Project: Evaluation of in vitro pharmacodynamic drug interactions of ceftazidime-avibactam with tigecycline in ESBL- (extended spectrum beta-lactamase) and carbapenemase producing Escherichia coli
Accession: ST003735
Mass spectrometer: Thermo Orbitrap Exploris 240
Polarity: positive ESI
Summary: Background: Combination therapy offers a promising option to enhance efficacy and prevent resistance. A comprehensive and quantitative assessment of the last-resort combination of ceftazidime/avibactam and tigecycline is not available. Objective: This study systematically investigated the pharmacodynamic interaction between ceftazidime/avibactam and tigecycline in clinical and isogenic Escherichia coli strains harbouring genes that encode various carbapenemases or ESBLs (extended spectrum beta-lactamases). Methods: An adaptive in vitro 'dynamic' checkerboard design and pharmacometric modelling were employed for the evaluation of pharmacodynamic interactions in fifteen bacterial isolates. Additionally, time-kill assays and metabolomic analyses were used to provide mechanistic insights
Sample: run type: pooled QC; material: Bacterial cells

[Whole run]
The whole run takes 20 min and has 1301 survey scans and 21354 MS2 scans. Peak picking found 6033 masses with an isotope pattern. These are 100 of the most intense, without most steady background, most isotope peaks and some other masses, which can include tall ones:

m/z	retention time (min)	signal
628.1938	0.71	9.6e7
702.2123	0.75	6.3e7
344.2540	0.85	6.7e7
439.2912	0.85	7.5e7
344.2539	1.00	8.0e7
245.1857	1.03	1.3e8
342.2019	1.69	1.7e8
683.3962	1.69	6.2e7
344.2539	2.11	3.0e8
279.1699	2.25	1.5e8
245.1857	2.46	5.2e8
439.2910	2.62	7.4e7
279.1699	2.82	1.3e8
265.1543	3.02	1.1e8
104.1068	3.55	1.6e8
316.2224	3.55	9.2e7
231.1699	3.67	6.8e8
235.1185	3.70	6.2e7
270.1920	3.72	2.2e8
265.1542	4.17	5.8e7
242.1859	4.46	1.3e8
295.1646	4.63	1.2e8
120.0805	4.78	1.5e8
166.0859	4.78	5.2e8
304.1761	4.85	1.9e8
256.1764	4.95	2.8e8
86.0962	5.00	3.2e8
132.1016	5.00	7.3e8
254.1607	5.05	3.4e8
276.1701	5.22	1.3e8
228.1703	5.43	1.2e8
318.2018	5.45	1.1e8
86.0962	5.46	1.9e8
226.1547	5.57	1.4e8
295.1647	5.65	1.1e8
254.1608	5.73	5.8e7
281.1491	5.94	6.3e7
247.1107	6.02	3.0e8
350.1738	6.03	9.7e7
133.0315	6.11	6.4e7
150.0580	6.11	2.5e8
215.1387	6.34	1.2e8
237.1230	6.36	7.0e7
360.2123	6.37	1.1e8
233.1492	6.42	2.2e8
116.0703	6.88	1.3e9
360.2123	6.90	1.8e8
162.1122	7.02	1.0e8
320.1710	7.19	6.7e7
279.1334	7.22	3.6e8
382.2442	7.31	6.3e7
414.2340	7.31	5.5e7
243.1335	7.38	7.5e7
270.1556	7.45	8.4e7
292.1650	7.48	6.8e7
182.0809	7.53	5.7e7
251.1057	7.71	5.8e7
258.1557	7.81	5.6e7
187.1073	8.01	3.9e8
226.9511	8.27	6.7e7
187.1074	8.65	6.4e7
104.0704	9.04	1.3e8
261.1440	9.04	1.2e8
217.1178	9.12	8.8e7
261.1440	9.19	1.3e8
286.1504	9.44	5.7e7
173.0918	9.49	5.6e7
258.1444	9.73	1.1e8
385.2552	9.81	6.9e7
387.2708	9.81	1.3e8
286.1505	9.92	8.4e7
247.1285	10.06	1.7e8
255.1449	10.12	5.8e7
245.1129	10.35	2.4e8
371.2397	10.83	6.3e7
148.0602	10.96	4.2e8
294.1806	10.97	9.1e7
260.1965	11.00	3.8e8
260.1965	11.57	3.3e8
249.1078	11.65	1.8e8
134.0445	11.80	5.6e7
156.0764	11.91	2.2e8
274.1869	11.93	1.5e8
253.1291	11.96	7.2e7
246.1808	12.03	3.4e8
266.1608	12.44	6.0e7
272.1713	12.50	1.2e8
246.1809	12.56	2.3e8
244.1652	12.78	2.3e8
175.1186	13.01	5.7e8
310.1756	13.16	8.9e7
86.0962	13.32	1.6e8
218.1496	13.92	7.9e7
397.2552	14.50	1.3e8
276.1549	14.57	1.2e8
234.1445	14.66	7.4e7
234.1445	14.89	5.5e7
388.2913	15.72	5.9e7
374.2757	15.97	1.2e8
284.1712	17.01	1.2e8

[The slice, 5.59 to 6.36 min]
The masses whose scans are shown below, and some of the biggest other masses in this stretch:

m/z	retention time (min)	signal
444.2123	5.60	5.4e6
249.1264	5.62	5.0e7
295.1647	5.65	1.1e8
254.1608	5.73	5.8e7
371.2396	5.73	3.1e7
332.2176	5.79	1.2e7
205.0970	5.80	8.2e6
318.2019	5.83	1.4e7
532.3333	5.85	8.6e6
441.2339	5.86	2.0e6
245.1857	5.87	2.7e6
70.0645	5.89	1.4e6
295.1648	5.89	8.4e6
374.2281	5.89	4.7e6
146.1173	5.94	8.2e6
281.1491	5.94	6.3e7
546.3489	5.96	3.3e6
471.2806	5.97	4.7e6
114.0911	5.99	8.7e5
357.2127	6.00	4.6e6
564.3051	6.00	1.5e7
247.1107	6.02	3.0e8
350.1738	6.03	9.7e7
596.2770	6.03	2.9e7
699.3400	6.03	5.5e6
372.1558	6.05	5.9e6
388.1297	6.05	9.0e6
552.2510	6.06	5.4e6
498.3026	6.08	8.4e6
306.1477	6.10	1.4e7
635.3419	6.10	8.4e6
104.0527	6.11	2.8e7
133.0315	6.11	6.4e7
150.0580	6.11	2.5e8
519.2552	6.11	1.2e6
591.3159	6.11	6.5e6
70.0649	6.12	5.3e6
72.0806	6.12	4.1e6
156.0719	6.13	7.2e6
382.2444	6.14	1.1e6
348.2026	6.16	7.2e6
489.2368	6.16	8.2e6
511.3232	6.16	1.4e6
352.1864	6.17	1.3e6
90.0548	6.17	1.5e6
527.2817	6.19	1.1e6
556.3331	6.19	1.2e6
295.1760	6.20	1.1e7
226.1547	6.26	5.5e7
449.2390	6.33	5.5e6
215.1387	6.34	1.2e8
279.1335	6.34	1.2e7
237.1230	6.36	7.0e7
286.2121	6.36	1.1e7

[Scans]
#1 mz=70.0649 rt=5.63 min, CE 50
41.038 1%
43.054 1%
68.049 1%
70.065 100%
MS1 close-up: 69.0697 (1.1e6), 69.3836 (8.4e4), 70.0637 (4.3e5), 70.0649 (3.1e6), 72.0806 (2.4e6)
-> Composition C4H8N+; not identified further.
Annotated peaks:
- 70.065: C4H8N+ precursor
- 43.054: C3H7+
- 41.038: C3H5+

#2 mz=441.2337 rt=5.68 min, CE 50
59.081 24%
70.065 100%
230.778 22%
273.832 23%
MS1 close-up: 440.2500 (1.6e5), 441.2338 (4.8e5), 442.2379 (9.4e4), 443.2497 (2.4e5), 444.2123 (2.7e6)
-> C20H33N4O7+; most likely C20H32N4O7 as [M+H]+. No structure assigned. A better scan would help confirm this.
Annotated peaks:
- 70.065: C4H8N+

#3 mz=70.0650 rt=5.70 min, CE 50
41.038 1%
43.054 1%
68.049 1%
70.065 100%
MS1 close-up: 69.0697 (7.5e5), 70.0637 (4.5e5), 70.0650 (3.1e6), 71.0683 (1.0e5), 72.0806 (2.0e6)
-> Composition C4H8N+; not identified further.
Annotated peaks:
- 70.065: C4H8N+ precursor
- 43.054: C3H7+
- 41.038: C3H5+

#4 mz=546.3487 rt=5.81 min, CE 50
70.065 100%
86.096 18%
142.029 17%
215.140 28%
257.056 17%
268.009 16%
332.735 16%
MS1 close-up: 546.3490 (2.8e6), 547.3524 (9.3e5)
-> Small ions: 86.096 C5H12N+, 70.065 C4H8N+. Commonly read as 86.096 (leucine or isoleucine immonium), 70.065 (proline immonium), though other structures fit.

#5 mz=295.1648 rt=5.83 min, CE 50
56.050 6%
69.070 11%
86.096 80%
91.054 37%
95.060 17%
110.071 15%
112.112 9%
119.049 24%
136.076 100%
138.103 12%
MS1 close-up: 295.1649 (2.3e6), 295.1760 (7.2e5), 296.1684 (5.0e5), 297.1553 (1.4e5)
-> Tentatively H-Tyr-Ile-OH, CCC(C)C(NC(=O)C(N)Cc1ccc(O)cc1)C(=O)O or a related isomer (C15H22N2O4, [M+H]+). Likely class: Carboxylic acids and derivatives.
Annotated peaks:
- 136.076: C8H10NO+
- 119.049: C8H7O+
- 112.112: C7H14N+
- 95.060: C5H7N2+
- 91.054: C7H7+
- 86.096: C5H12N+
- 69.070: C5H9+
- 56.050: C3H6N+
Ranked candidates for C15H22N2O4 [M+H]+:
- H-Tyr-Ile-OH, CCC(C)C(NC(=O)C(N)Cc1ccc(O)cc1)C(=O)O 0.25
- H-Tyr-Leu-OH, CC(C)CC(NC(=O)C(N)Cc1ccc(O)cc1)C(=O)O 0.07
- none of these 0.68

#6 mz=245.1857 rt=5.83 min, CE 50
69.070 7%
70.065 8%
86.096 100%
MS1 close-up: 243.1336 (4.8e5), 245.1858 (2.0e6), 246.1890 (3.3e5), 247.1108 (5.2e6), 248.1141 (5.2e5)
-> Tentatively H-Leu-Ile-OH, CCC(C)C(NC(=O)C(N)CC(C)C)C(=O)O or a related isomer (C12H24N2O3, [M+H]+). Likely class: Carboxylic acids and derivatives.
Annotated peaks:
- 86.096: C5H12N+
- 70.065: C4H8N+
- 69.070: C5H9+

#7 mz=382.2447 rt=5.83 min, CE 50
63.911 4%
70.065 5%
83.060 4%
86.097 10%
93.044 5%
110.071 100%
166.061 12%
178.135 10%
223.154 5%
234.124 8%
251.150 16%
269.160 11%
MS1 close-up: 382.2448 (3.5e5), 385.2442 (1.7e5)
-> C18H32N5O4+; most likely C18H31N5O4 as [M+H]+. No structure assigned.
Annotated peaks:
- 269.160: C12H21N4O3+
- 251.150: C12H19N4O2+
- 234.124: C12H16N3O2+
- 223.154: C11H19N4O+
- 178.135: C12H18O+•
- 166.061: C7H8N3O2+
- 110.071: C5H8N3+
- 93.044: C5H5N2+
- 86.097: C5H12N+
- 83.060: C4H7N2+
- 70.065: C4H8N+
Ranked candidates for C18H31N5O4 [M+H]+:
- CC(C)CC(N)C(=O)NC(Cc1cnc[nH]1)C(=O)NC(CC(C)C)C(=O)O 0.15
- CCC(C)C(NC(=O)C(Cc1cnc[nH]1)NC(=O)C(N)CC(C)C)C(=O)O 0.09
- CCC(C)C(N)C(=O)NC(Cc1cnc[nH]1)C(=O)NC(CC(C)C)C(=O)O 0.05
- CCC(C)C(N)C(=O)NC(Cc1cnc[nH]1)C(=O)NC(C(=O)O)C(C)CC 0.04
- none of these 0.67

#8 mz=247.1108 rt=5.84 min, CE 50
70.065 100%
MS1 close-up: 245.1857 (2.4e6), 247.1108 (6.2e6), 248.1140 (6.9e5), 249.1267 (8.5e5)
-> [M+H]+ of C10H18N2O3S; probably Methionylproline, CSCCC(N)C(=O)N1CCCC1C(=O)O or a near isomer.
Annotated peaks:
- 70.065: C4H8N+

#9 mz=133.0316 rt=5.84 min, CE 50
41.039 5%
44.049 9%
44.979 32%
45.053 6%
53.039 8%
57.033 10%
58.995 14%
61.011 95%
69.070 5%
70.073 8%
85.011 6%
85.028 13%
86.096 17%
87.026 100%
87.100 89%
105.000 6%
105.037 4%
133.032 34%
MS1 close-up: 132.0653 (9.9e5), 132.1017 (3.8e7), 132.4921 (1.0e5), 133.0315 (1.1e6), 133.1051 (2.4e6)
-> Mass differences fit CH2O2 to 87.026. Small ions: 85.028 C4H5O2+, 57.033 C3H5O+, 53.039 C4H5+. The spectrum may be mixed.

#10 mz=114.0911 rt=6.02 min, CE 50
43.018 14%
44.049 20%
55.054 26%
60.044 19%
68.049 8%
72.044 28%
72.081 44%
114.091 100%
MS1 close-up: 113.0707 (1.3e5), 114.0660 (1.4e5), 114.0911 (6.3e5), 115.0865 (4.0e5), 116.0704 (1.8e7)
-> Composition C6H12NO+; not identified further.
Annotated peaks:
- 114.091: C6H12NO+ precursor
- 72.081: C4H10N+
- 72.044: C3H6NO+
- 68.049: C4H6N+
- 60.044: C2H6NO+
- 55.054: C4H7+
- 44.049: C2H6N+
- 43.018: C2H3O+

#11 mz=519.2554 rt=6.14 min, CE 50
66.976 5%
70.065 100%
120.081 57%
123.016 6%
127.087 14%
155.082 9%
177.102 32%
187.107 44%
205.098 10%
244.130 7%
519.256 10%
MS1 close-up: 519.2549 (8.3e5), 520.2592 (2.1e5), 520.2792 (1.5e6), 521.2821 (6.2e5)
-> Composition C24H35N6O7+; not identified further. Likely class: Polypeptides.
Annotated peaks:
- 519.256: C24H35N6O7+ precursor
- 187.107: C8H15N2O3+
- 177.102: C10H13N2O+
- 155.082: C7H11N2O2+
- 127.087: C6H11N2O+
- 120.081: C8H10N+
- 70.065: C4H8N+

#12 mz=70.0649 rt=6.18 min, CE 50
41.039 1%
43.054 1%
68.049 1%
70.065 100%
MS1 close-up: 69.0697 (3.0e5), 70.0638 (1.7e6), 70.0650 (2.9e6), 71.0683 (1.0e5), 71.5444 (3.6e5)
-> Composition C4H8N+; not identified further. May be an in-source fragment.
Annotated peaks:
- 70.065: C4H8N+ precursor
- 43.054: C3H7+
- 41.039: C3H5+

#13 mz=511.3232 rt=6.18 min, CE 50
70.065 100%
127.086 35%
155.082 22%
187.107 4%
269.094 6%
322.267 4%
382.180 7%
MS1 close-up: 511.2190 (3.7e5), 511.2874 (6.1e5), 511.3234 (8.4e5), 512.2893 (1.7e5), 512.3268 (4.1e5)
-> Tentative composition C24H43N6O6+. Another ion of the same compound would help confirm this. The spectrum may be mixed.
Annotated peaks:
- 187.107: C8H15N2O3+
- 155.082: C7H11N2O2+
- 127.086: C6H11N2O+
- 70.065: C4H8N+

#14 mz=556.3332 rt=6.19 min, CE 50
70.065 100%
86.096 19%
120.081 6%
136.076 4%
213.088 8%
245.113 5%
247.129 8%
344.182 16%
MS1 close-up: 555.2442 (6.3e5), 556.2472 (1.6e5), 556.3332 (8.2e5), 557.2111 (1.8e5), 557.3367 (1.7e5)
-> C26H46N5O8+; most likely C26H45N5O8 as [M+H]+. No structure assigned.
Annotated peaks:
- 344.182: C15H26N3O6+
- 247.129: C10H19N2O5+
- 245.113: C10H17N2O5+
- 136.076: C8H10NO+
- 120.081: C8H10N+
- 86.096: C5H12N+
- 70.065: C4H8N+

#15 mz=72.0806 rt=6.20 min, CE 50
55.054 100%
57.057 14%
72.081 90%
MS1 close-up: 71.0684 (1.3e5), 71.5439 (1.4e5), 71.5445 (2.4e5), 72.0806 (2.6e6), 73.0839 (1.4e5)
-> Composition C4H10N+; not identified further.
Annotated peaks:
- 72.081: C4H10N+ precursor
- 55.054: C4H7+

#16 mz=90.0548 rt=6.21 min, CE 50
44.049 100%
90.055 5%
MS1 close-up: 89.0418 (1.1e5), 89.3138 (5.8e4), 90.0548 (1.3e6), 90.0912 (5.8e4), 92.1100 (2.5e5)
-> C3H8NO2+; most likely C3H7NO2 as [M+H]+. No structure assigned. Likely class: Carboxylic acids and derivatives. A better scan would help confirm this.
Annotated peaks:
- 90.055: C3H8NO2+ precursor
- 44.049: C2H6N+
Ranked candidates for C3H7NO2 [M+H]+:
- Alanine, CC(N)C(=O)O 0.46
- Sarcosine, CNCC(=O)O 0.12
- none of these 0.42

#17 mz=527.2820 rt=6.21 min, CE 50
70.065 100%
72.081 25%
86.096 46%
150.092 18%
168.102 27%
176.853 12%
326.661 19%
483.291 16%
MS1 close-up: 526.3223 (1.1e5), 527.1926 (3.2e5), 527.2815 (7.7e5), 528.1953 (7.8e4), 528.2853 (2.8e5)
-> Small ions: 168.102 C9H14NO2+, 86.096 C5H12N+, 72.081 C4H10N+, 70.065 C4H8N+. Commonly read as 86.096 (leucine or isoleucine immonium), 70.065 (proline immonium), though other structures fit.

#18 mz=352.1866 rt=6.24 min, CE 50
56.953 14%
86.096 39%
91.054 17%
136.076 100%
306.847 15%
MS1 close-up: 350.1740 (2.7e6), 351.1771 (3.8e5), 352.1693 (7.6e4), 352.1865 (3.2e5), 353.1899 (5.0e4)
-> C17H26N3O5+; most likely C17H25N3O5 as [M+H]+. No structure assigned.
Annotated peaks:
- 136.076: C8H10NO+
- 91.054: C7H7+
- 86.096: C5H12N+

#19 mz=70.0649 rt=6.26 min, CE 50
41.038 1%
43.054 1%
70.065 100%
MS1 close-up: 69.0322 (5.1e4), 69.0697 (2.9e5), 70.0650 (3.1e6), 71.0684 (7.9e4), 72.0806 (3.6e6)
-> Composition C4H8N+; not identified further. May be an in-source fragment.
Annotated peaks:
- 70.065: C4H8N+ precursor
- 43.054: C3H7+
- 41.038: C3H5+

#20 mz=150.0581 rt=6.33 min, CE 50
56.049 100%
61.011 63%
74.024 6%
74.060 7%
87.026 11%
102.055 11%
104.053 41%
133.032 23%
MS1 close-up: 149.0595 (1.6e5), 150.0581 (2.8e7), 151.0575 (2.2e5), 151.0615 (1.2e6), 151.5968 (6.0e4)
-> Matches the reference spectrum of Methionine. Formula C5H11NO2S, ion [M+H]+, structure CSCCC(N)C(=O)O.
Annotated peaks:
- 133.032: C5H9O2S+
- 104.053: C4H10NS+
- 102.055: C4H8NO2+
- 87.026: C4H7S+
- 74.060: C3H8NO+
- 74.024: C2H4NO2+
- 61.011: C2H5S+
- 56.049: C3H6N+

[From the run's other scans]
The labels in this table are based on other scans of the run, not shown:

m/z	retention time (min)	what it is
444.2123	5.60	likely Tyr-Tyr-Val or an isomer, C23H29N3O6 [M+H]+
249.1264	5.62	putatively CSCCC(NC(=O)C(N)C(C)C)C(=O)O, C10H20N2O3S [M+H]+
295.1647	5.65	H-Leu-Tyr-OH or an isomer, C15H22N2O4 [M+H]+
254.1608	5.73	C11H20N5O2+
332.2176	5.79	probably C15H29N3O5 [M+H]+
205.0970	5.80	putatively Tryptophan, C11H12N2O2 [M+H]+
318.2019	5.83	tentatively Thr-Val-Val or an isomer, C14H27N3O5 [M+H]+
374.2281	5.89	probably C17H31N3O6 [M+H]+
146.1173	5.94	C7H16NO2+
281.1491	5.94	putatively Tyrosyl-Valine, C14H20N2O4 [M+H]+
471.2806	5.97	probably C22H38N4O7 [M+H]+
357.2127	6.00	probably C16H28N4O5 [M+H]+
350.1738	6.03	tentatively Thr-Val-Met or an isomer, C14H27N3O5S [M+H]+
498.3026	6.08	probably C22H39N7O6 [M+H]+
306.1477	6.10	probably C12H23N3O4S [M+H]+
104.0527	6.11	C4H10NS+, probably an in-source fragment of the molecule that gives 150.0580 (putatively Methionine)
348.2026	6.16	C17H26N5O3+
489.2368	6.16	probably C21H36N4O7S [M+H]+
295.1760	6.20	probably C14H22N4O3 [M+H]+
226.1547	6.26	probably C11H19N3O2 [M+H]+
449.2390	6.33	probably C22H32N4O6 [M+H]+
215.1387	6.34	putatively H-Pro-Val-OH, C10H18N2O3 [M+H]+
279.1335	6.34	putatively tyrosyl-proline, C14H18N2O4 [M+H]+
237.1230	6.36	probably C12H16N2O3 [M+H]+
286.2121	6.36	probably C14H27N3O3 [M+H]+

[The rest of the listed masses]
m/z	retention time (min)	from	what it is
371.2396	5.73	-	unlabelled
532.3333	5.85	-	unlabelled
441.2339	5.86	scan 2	probably C20H32N4O7 [M+H]+
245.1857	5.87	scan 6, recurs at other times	tentatively H-Leu-Ile-OH or an isomer, C12H24N2O3 [M+H]+ (perhaps background, or a peak's tail)
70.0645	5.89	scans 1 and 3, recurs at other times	C4H8N+ (perhaps background, or a peak's tail)
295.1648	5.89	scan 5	tentatively H-Tyr-Ile-OH or an isomer, C15H22N2O4 [M+H]+
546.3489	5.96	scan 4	unlabelled
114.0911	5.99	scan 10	C6H12NO+
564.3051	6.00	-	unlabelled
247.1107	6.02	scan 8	likely Methionylproline or an isomer, C10H18N2O3S [M+H]+
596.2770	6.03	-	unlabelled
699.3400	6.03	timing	probably [2M+H]+ of the molecule that gives 350.1738 (tentatively Thr-Val-Met or an isomer)
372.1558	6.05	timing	probably [M+Na]+ of the molecule that gives 350.1738 (tentatively Thr-Val-Met or an isomer)
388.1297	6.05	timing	probably [M+K]+ of the molecule that gives 350.1738 (tentatively Thr-Val-Met or an isomer)
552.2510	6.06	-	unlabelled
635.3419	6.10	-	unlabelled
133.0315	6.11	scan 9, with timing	probably [M+H-NH3]+ of the molecule that gives 150.0580 (putatively Methionine)
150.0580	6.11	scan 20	putatively Methionine, C5H11NO2S [M+H]+
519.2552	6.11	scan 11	C24H35N6O7+
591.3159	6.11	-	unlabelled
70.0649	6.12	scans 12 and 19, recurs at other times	C4H8N+ (perhaps background, or a peak's tail)
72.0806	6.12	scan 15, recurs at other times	C4H10N+ (perhaps background, or a peak's tail)
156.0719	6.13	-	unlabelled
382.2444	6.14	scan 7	probably C18H31N5O4 [M+H]+
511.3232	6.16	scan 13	tentatively C24H43N6O6+ (the spectrum may be mixed)
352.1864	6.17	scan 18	probably C17H25N3O5 [M+H]+
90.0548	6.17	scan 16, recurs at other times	probably C3H7NO2 [M+H]+ (perhaps background, or a peak's tail)
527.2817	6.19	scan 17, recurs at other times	unlabelled (perhaps background, or a peak's tail)
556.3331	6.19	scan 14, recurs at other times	probably C26H45N5O8 [M+H]+ (perhaps background, or a peak's tail)

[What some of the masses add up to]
- At 6.03 min, 4 masses probably come from one molecule, tentatively Thr-Val-Met or an isomer (C14H27N3O5S): 350.1738 [M+H]+, 372.1558 [M+Na]+, 388.1297 [M+K]+ and 699.3400 [2M+H]+.
- At 6.11 min, 3 masses probably come from one molecule, putatively Methionine (C5H11NO2S): 150.0580 [M+H]+, 133.0315 [M+H-NH3]+ and 104.0527 fragment.